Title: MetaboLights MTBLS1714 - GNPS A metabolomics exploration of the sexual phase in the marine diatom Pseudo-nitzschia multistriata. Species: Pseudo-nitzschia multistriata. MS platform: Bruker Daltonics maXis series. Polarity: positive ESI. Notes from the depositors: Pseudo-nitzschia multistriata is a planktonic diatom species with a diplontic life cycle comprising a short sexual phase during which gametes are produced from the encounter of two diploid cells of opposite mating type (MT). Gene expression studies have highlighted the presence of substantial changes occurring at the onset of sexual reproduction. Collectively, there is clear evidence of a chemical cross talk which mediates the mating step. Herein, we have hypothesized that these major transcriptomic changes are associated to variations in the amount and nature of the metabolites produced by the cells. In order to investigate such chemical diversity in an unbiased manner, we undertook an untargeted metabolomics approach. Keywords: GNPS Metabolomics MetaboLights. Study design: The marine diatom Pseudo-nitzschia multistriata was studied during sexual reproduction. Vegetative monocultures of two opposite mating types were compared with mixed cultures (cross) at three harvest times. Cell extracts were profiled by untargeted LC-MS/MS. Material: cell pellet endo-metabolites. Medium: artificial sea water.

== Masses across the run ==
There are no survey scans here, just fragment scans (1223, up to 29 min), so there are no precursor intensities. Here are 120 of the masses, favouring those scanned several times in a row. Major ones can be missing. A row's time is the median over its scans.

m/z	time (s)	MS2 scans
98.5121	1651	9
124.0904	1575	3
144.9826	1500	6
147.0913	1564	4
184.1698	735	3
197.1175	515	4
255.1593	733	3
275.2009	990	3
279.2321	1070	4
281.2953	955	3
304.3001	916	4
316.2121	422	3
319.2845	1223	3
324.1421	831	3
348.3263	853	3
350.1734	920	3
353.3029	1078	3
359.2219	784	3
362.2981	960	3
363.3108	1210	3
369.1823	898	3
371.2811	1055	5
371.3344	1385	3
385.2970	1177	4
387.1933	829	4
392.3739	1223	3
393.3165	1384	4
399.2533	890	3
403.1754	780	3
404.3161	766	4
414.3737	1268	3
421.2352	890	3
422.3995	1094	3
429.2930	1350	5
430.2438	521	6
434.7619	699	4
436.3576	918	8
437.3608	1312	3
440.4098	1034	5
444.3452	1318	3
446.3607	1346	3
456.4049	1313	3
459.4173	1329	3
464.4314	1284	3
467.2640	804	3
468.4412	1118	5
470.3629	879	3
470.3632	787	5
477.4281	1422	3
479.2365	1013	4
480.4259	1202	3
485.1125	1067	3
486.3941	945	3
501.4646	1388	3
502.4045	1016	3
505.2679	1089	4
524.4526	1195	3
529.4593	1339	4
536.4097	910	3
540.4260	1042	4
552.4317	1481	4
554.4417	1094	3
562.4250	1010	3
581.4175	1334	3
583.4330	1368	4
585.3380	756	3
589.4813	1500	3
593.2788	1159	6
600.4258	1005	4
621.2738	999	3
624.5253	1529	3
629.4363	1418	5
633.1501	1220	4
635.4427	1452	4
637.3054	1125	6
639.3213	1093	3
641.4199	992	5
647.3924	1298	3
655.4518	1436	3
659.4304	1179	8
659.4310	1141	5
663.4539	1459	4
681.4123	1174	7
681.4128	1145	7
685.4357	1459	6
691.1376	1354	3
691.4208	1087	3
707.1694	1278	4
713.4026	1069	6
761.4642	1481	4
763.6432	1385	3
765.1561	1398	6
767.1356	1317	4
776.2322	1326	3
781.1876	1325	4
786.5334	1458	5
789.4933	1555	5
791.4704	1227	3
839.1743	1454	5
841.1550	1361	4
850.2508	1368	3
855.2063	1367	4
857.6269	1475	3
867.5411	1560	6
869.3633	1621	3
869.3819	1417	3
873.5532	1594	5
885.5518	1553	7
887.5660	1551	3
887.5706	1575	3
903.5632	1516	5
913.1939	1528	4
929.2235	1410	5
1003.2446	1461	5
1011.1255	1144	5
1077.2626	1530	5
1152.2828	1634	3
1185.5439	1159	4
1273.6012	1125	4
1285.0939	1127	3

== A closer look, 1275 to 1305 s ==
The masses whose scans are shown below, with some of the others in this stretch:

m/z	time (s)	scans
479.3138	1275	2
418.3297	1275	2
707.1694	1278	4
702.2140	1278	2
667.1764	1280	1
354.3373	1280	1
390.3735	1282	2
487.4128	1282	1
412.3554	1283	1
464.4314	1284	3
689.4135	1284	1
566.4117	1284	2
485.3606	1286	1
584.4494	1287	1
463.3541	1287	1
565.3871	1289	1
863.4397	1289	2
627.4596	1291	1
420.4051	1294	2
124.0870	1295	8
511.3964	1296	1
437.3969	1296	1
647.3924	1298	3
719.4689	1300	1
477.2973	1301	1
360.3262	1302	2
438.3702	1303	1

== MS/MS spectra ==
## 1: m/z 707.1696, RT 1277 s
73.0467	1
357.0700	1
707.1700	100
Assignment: Likely siloxane background ion. This scan alone may not settle the call. Confidence 0.93.

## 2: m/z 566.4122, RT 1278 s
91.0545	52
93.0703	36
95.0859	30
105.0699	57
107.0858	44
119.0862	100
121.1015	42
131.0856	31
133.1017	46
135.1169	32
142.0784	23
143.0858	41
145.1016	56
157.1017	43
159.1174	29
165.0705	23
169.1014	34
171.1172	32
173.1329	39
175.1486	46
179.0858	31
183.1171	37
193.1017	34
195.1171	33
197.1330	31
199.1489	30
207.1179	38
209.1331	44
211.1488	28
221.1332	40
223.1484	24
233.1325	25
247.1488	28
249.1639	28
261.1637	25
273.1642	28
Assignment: Candidate ion formulas, none certain: C36H57NO2P+, score 0.11. Fragments with one fitting formula: 173.1329 C13H17+, 171.1172 C13H15+, 169.1014 C13H13+, 165.0705 C13H9+, 159.1174 C12H15+, 157.1017 C12H13+, 145.1016 C11H13+, 143.0858 C11H11+, 135.1169 C10H15+, 133.1017 C10H13+, 131.0856 C10H11+, 121.1015 C9H13+, 119.0862 C9H11+, 107.0858 C8H11+, 105.0699 C8H9+, 95.0859 C7H11+, 93.0703 C7H9+, 91.0545 C7H7+.

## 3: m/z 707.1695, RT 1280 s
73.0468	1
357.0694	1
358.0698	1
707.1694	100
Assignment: Likely siloxane background ion. This scan alone may not settle the call. Confidence 0.93.

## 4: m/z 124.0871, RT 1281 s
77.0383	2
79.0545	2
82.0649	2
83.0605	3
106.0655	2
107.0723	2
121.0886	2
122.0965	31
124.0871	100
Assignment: Best ion formula, uncertain: C6H10N3+.

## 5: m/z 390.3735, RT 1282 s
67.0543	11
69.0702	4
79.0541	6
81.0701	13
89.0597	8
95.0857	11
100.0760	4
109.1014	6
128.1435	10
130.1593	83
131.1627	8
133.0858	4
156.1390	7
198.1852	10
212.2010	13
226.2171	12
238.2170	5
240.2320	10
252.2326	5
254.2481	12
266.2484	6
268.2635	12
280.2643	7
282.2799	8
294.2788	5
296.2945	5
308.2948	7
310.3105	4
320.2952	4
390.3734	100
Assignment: Likely formula C26H47NO ([M+H]+, ion C26H48NO+). Confidence 0.98.
Fragment ions:
390.3734: C26H48NO+ (precursor)
320.2952: C21H38NO+ (C5H10 lost)
310.3105: C20H40NO+ (C6H8 lost)
308.2948: C20H38NO+ (C6H10 lost)
296.2945: C19H38NO+ (C7H10 lost)
294.2788: C19H36NO+ (C7H12 lost)
282.2799: C18H36NO+
280.2643: C18H34NO+
268.2635: C17H34NO+
266.2484: C17H32NO+
254.2481: C16H32NO+
252.2326: C16H30NO+
240.2320: C15H30NO+
238.2170: C15H28NO+
226.2171: C14H28NO+
212.2010: C13H26NO+
198.1852: C12H24NO+
156.1390: C9H18NO+
130.1593: C8H20N+
128.1435: C8H18N+
109.1014: C8H13+
100.0760: C5H10NO+
95.0857: C7H11+
81.0701: C6H9+
79.0541: C6H7+
69.0702: C5H9+
67.0543: C5H7+
Possible structures for C26H47NO [M+H]+ (probability):
N-octyloctadeca-9,12,15-trienamide, CCC=CCC=CCC=CCCCCCCCC(=O)NCCCCCCCC: 0.44
CCC=CCC=CCC=CCCCCCCCC(=O)N(CCCC)CCCC (in silico): 0.03
none of these: 0.53

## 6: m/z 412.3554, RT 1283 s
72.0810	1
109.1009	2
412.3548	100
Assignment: Comes out with scan 5, and together they fit one molecule, C26H47NO, as [M+H]+ there and [M+Na]+ here. Tentatively N-octyloctadeca-9,12,15-trienamide, CCC=CCC=CCC=CCCCCCCCC(=O)NCCCCCCCC or a related isomer (C26H47NO, [M+Na]+). Confidence 0.51. Likely class: Fatty Acyls. Another ion of the same compound would help confirm this.
Fragment ions:
412.3548: C26H47NNaO+ (precursor)
109.1009: C8H13+
72.0810: C4H10N+

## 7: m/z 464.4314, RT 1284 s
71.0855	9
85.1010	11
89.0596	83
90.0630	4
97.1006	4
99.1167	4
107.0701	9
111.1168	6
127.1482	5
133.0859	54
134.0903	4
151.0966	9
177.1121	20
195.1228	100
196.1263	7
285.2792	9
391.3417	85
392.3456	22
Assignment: Likely formula C26H54O5 ([M+NH4]+, ion C26H58NO5+). Confidence 0.98. Likely class: Organooxygen compounds.
Fragment ions:
391.3417: C22H47O5+ (C4H11N lost)
195.1228: C8H19O5+
151.0966: C6H15O4+
127.1482: C9H19+
111.1168: C8H15+
107.0701: C4H11O3+
99.1167: C7H15+
97.1006: C7H13+
85.1010: C6H13+
71.0855: C5H11+
Possible structures for C26H54O5 [M+NH4]+ (probability):
2-[2-[2-(2-octadecoxyethoxy)ethoxy]ethoxy]ethanol, CCCCCCCCCCCCCCCCCCOCCOCCOCCOCCO: 0.09
CCCCCCCCCCCCCCOCCOCCOCCOCCOC(C)(C)C (in silico): 0.03
none of these: 0.88

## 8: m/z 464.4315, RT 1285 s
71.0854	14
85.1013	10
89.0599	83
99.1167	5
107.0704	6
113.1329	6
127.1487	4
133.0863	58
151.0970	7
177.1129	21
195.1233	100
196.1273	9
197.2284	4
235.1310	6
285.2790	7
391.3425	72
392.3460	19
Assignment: Likely formula C26H54O5 ([M+NH4]+, ion C26H58NO5+). Confidence 0.98. Likely class: Organooxygen compounds.
Fragment ions:
391.3425: C22H47O5+ (C4H11N lost)
195.1233: C8H19O5+
151.0970: C6H15O4+
127.1487: C9H19+
113.1329: C8H17+
107.0704: C4H11O3+
99.1167: C7H15+
85.1013: C6H13+
71.0854: C5H11+
Possible structures for C26H54O5 [M+NH4]+ (probability):
2-[2-[2-(2-octadecoxyethoxy)ethoxy]ethoxy]ethanol, CCCCCCCCCCCCCCCCCCOCCOCCOCCOCCO: 0.09
CCCCCCCCCCCCCCOCCOCCOCCOCCOC(C)(C)C (in silico): 0.03
none of these: 0.88

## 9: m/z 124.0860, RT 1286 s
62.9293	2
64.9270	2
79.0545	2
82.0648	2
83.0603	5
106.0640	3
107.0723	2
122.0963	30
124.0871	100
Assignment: Fragments with one fitting formula: 83.0603 C4H7N2+, 82.0648 C5H8N+, 79.0545 C6H7+.

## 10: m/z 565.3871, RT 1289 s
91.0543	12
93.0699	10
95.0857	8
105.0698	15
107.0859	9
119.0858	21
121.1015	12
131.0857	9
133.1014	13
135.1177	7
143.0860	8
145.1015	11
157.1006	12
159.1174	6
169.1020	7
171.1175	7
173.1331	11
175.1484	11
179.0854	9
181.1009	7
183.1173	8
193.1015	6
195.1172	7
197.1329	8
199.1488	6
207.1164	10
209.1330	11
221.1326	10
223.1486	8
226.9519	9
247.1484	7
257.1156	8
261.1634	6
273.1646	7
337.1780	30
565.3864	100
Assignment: Candidate ion formulas, none certain: C34H54NaO5+, score 0.08. Fragments with one fitting formula: 173.1331 C13H17+, 171.1175 C13H15+, 169.1020 C13H13+, 159.1174 C12H15+, 145.1015 C11H13+, 143.0860 C11H11+, 133.1014 C10H13+, 131.0857 C10H11+, 121.1015 C9H13+, 119.0858 C9H11+, 107.0859 C8H11+, 105.0698 C8H9+, 95.0857 C7H11+, 93.0699 C7H9+, 91.0543 C7H7+.

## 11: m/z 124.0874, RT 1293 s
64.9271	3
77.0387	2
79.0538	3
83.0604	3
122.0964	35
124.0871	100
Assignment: Best ion formula, uncertain: C6H10N3+.

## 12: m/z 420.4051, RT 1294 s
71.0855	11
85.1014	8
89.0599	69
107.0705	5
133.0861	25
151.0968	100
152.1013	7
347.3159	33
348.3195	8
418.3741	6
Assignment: Tentatively 2-[2-(2-octadecoxyethoxy)ethoxy]ethanol, CCCCCCCCCCCCCCCCCCOCCOCCOCCO or a related isomer (C24H50O4, [M+NH4]+). Confidence 0.61. Likely class: Organooxygen compounds.
Fragment ions:
347.3159: C20H43O4+ (C4H11N lost)
151.0968: C6H15O4+
107.0705: C4H11O3+
85.1014: C6H13+
71.0855: C5H11+

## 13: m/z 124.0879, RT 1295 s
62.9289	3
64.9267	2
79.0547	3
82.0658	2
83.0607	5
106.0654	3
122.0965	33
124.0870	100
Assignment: Fragments with one fitting formula: 83.0607 C4H7N2+, 82.0658 C5H8N+, 79.0547 C6H7+.

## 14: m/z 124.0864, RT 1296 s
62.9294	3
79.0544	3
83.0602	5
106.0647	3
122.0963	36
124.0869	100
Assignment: Best ion formula, uncertain: C6H10N3+. This scan alone may not settle the call.

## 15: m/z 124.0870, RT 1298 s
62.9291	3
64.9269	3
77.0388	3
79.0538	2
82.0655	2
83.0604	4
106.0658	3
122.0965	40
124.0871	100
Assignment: Best ion formula, uncertain: C6H10N3+.

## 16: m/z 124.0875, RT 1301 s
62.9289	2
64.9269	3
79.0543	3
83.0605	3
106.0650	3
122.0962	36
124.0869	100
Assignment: Best ion formula, uncertain: C6H10N3+.

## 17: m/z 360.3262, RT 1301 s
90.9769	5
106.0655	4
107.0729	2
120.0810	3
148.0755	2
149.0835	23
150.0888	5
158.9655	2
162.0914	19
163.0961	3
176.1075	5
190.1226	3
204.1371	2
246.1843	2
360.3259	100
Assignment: Best ion formula, uncertain: C24H42NO+. Confidence 0.66.
Fragment ions:
360.3259: C24H42NO+ (precursor)
190.1226: C12H16NO+
176.1075: C11H14NO+
162.0914: C10H12NO+
149.0835: C9H11NO+•
148.0755: C9H10NO+
120.0810: C8H10N+
106.0655: C7H8N+

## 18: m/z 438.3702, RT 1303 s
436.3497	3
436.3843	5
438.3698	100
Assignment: Best ion formula, uncertain: C28H49NNaO+. Another ion of the same compound would help confirm this.

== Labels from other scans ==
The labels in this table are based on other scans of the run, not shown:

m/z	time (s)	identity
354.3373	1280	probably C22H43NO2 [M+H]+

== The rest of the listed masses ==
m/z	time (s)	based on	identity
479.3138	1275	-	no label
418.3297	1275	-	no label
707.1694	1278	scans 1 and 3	probably a siloxane background ion
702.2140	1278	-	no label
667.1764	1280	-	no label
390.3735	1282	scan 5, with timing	probably [M+H]+ of the molecule that gives 412.3554 (tentatively N-octyloctadeca-9,12,15-trienamide or an isomer)
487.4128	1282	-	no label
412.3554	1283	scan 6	tentatively N-octyloctadeca-9,12,15-trienamide or an isomer, C26H47NO [M+Na]+
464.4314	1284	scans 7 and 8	probably C26H54O5 [M+NH4]+
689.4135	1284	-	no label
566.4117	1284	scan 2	no label
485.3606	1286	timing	probably [M+K]+ of the molecule that gives 464.4314 (C26H54O5)
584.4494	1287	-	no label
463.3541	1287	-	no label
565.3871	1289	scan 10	no label
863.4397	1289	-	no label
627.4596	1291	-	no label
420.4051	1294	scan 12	tentatively 2-[2-(2-octadecoxyethoxy)ethoxy]ethanol or an isomer, C24H50O4 [M+NH4]+, usually a lab contaminant
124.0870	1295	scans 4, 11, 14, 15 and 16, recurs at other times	tentatively C6H10N3+ (perhaps background, or a peak's tail)
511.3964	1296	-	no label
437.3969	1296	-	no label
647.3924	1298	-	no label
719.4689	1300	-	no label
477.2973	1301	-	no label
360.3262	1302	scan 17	tentatively C24H42NO+
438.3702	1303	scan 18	tentatively C28H49NNaO+

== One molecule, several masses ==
- At 1283 s, 2 masses probably come from one molecule, tentatively N-octyloctadeca-9,12,15-trienamide or an isomer (C26H47NO): 412.3554 [M+Na]+ and 390.3735 [M+H]+.
- At 1284 s, 2 masses probably come from one molecule, C26H54O5: 464.4314 [M+NH4]+ and 485.3606 [M+K]+.